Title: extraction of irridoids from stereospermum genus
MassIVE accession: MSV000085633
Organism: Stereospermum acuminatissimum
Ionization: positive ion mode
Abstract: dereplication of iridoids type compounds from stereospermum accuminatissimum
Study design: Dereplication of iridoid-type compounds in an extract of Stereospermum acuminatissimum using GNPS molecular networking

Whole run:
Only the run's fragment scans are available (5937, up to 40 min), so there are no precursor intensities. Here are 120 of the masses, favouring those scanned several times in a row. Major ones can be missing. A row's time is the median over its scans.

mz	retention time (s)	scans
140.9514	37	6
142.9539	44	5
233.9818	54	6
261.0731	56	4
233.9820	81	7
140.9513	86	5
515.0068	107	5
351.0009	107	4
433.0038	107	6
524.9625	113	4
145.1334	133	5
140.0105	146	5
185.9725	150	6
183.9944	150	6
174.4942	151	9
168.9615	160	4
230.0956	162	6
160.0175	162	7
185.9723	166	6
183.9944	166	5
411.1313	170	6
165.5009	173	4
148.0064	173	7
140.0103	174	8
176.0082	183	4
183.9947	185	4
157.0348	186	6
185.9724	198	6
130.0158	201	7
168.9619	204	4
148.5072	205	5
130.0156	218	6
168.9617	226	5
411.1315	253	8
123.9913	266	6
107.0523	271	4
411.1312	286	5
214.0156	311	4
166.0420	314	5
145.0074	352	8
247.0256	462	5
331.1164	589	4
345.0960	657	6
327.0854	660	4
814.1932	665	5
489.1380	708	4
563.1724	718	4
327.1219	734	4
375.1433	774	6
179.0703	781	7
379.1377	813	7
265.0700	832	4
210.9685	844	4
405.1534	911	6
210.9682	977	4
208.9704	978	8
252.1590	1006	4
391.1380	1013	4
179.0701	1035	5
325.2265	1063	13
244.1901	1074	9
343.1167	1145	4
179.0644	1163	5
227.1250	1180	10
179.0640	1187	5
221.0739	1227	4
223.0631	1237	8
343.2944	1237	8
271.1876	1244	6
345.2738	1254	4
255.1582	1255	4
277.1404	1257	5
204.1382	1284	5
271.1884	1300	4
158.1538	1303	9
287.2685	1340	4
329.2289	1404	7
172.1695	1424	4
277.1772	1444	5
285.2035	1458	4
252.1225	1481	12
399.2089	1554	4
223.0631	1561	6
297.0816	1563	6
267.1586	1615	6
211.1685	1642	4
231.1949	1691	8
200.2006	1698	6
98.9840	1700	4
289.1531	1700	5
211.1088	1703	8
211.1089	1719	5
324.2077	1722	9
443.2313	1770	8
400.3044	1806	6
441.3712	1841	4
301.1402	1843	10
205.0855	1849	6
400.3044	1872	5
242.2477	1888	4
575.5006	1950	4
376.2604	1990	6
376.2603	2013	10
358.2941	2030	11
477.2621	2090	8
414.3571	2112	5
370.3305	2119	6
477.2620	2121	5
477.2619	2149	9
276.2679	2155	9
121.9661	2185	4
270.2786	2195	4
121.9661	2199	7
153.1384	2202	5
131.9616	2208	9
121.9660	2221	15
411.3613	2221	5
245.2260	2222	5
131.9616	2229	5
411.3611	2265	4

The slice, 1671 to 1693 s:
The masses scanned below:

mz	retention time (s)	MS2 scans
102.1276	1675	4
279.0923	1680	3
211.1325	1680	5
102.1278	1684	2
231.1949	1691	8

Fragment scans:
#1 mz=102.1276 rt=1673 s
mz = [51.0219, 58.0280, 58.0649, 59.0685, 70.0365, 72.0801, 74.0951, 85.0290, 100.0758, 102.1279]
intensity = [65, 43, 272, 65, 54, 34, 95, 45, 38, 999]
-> Composition C6H16N+; not identified further. A better scan would help confirm this.

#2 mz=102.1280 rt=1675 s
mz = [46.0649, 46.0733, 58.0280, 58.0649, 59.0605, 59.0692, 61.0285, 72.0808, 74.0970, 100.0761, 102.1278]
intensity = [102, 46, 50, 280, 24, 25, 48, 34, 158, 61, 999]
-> Likely formula C6H15N ([M+H]+, ion C6H16N+). Class: Organonitrogen compounds.
Chance of each structure for C6H15N [M+H]+: Triethylamine, CCN(CC)CC (0.47) | something else (0.53)
Assigned peaks: 102.1278 = precursor | 74.0970 = C4H12N+ (loss of C2H4) | 72.0808 = C4H10N+ (loss of C2H6) | 58.0649 = C3H8N+ (loss of C3H8) | 46.0649 = C2H8N+ (loss of C4H8)

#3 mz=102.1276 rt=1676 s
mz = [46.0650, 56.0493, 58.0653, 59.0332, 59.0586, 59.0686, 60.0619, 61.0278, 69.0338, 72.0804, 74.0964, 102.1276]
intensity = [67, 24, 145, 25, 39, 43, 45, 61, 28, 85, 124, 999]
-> Likely formula C6H15N ([M+H]+, ion C6H16N+).
Chance of each structure for C6H15N [M+H]+: Triethylamine, CCN(CC)CC (0.47) | something else (0.53)
Assigned peaks: 102.1276 = precursor | 74.0964 = C4H12N+ (loss of C2H4) | 72.0804 = C4H10N+ (loss of C2H6) | 58.0653 = C3H8N+ (loss of C3H8) | 46.0650 = C2H8N+ (loss of C4H8)

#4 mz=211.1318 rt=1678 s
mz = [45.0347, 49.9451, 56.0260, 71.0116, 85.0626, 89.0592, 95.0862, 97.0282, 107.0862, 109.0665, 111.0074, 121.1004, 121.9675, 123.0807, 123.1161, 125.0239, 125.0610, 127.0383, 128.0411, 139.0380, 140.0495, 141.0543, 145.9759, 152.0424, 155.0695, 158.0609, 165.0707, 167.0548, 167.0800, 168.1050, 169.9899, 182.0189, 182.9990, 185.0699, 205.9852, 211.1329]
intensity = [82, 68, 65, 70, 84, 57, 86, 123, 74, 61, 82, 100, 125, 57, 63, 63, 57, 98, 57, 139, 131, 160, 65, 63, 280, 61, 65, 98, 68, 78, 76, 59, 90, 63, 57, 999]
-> Tentative composition C12H19O3+.

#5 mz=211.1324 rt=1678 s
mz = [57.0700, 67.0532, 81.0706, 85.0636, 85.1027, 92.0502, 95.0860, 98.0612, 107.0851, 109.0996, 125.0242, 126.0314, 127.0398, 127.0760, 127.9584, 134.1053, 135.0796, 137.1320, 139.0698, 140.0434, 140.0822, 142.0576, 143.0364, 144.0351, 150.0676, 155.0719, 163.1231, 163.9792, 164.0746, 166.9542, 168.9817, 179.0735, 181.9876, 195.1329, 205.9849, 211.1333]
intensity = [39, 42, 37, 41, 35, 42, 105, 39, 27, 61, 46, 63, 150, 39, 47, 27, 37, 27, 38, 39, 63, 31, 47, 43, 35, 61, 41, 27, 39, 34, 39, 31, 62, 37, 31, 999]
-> Tentative composition C12H19O3+.

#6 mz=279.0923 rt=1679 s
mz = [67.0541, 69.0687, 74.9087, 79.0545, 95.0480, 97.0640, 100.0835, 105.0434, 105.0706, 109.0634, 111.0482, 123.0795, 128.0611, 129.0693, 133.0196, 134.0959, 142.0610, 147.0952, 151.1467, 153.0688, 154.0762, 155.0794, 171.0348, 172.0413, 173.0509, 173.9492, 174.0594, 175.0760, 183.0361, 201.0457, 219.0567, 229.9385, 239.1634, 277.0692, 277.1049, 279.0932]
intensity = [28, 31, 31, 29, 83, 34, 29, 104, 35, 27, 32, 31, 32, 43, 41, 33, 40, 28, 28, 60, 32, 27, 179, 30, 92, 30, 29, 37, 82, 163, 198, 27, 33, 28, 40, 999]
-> Composition C18H16OP+; not identified further.

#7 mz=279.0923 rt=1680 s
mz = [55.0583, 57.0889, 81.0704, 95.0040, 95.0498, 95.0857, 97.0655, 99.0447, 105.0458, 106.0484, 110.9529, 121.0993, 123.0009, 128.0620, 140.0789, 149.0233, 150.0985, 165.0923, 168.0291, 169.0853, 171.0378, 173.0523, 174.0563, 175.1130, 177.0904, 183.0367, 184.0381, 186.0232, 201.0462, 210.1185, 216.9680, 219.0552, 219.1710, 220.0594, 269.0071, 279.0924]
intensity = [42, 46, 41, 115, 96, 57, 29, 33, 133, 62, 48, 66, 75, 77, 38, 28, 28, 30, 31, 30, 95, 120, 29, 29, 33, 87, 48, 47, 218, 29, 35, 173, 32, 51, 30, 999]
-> [M+H]+ of C18H15OP; best candidate, uncertain: Triphenylphosphine oxide, O=P(c1ccccc1)(c1ccccc1)c1ccccc1.

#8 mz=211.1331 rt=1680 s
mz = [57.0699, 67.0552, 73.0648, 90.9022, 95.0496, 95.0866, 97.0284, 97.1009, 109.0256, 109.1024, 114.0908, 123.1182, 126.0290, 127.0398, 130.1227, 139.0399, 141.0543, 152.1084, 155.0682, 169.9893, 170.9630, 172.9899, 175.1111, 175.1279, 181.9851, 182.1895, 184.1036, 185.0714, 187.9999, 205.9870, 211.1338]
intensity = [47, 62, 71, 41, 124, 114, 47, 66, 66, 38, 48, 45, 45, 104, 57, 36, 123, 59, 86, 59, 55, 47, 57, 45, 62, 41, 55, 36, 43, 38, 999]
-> Tentative composition C12H19O3+. A better scan would help confirm this.

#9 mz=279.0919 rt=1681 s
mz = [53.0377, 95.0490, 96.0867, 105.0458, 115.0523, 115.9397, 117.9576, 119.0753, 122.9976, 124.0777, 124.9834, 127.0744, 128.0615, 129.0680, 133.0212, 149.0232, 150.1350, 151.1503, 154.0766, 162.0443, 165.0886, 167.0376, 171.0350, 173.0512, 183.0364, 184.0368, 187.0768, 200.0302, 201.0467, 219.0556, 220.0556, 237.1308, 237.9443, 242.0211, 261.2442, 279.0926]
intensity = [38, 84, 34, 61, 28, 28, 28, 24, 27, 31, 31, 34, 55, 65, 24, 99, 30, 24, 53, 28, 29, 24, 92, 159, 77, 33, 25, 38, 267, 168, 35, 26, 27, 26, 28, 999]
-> C18H15OP, seen as [M+H]+; assigned to Triphenylphosphine oxide, O=P(c1ccccc1)(c1ccccc1)c1ccccc1.

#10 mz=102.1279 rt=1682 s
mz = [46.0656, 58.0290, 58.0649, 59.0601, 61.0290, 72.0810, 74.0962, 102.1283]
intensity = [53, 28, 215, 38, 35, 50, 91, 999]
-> Tentatively Triethylamine, CCN(CC)CC or a related isomer (C6H15N, [M+H]+).
Chance of each structure for C6H15N [M+H]+: Triethylamine, CCN(CC)CC (0.49) | something else (0.51)
Assigned peaks: 102.1283 = precursor | 74.0962 = C4H12N+ (loss of C2H4) | 72.0810 = C4H10N+ (loss of C2H6) | 58.0649 = C3H8N+ (loss of C3H8) | 46.0656 = C2H8N+ (loss of C4H8)

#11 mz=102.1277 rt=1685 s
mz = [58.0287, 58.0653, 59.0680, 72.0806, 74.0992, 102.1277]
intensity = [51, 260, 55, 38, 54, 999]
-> Likely formula C6H15N ([M+H]+, ion C6H16N+).
Chance of each structure for C6H15N [M+H]+: hexylamine, CCCCCCN (0.32) | Triethylamine, CCN(CC)CC (0.17) | something else (0.51)
Assigned peaks: 102.1277 = precursor | 72.0806 = C4H10N+ (loss of C2H6) | 58.0653 = C3H8N+ (loss of C3H8)

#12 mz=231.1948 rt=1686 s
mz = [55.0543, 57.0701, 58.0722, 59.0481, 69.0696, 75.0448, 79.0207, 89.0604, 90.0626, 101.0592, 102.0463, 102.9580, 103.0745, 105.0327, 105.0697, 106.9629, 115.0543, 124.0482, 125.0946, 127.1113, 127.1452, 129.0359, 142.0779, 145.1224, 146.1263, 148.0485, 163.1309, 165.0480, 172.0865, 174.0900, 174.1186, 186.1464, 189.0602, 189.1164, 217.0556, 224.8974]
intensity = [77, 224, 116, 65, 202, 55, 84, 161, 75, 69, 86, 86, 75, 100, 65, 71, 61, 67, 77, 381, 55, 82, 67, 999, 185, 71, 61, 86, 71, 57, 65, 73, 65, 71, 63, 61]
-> Composition C13H27O3+; not identified further.
Chance of each structure for C13H26O3 [M+H]+: 5-hydroxypentyl octanoate, CCCCCCCC(=O)OCCCCCO (0.29) | [(2R,4S)-4-hydroxypentan-2-yl] octanoate, CCCCCCCC(=O)OC(C)CC(C)O (0.07) | 2-propoxyethyl octanoate, CCCCCCCC(=O)OCCOCCC (0.04) | something else (0.60)
Assigned peaks: 145.1224 = C8H17O2+ (loss of C5H10O) | 127.1113 = C8H15O+ | 105.0697 = C8H9+ | 103.0745 = C5H11O2+ | 101.0592 = C5H9O2+ | 75.0448 = C3H7O2+ | 69.0696 = C5H9+ | 57.0701 = C4H9+ | 55.0543 = C4H7+

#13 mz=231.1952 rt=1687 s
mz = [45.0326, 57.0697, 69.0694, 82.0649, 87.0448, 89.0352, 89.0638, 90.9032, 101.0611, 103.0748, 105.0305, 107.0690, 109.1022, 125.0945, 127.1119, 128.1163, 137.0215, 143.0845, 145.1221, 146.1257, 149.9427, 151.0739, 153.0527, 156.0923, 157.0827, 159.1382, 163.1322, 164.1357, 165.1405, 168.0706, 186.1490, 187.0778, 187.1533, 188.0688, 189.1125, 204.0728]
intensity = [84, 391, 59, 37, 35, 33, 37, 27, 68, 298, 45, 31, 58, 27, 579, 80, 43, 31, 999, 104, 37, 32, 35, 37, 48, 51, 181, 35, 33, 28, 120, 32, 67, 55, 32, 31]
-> Likely formula C13H26O3 ([M+H]+, ion C13H27O3+).
Assigned peaks: 163.1322 = C8H19O3+ (loss of C5H8) | 159.1382 = C9H19O2+ (loss of C4H8O) | 145.1221 = C8H17O2+ (loss of C5H10O) | 127.1119 = C8H15O+ | 109.1022 = C8H13+ | 103.0748 = C5H11O2+ | 69.0694 = C5H9+ | 57.0697 = C4H9+ | 45.0326 = C2H5O+

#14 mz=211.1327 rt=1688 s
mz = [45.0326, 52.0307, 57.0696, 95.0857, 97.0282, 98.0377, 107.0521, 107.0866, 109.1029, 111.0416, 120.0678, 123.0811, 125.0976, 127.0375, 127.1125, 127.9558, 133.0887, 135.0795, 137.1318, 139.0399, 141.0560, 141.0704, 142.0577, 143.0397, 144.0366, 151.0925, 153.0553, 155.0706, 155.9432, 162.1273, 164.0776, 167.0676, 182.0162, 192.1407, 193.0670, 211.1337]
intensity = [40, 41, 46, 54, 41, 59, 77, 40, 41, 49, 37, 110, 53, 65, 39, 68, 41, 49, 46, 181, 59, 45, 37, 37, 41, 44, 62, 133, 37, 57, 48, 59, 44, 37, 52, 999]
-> Composition C12H19O3+; not identified further. A better scan would help confirm this.

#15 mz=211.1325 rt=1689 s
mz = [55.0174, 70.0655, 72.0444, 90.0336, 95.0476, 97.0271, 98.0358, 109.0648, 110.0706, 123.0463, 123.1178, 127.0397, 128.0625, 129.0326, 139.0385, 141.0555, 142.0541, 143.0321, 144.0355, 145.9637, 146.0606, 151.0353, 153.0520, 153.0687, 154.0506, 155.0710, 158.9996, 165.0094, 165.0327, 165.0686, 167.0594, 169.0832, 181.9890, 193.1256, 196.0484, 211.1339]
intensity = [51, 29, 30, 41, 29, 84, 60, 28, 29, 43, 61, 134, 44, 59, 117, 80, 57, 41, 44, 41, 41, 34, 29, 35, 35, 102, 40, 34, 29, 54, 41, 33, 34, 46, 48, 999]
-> Neutral losses: C4H8 to 155.0710. Low-mass fragments fit 109.0648 C7H9O+, 55.0174 C3H3O+. Formula: undetermined. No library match.

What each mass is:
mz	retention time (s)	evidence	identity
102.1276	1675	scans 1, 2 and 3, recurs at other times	probably C6H15N [M+H]+ (perhaps background, or a peak's tail)
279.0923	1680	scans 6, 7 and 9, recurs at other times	likely Triphenylphosphine oxide, C18H15OP [M+H]+, usually a lab contaminant (perhaps background, or a peak's tail)
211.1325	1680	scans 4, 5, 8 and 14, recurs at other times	tentatively C12H19O3+ (perhaps background, or a peak's tail)
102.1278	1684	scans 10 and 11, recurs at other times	tentatively Triethylamine or an isomer, C6H15N [M+H]+, usually a lab contaminant (perhaps background, or a peak's tail)
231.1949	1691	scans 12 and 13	probably C13H26O3 [M+H]+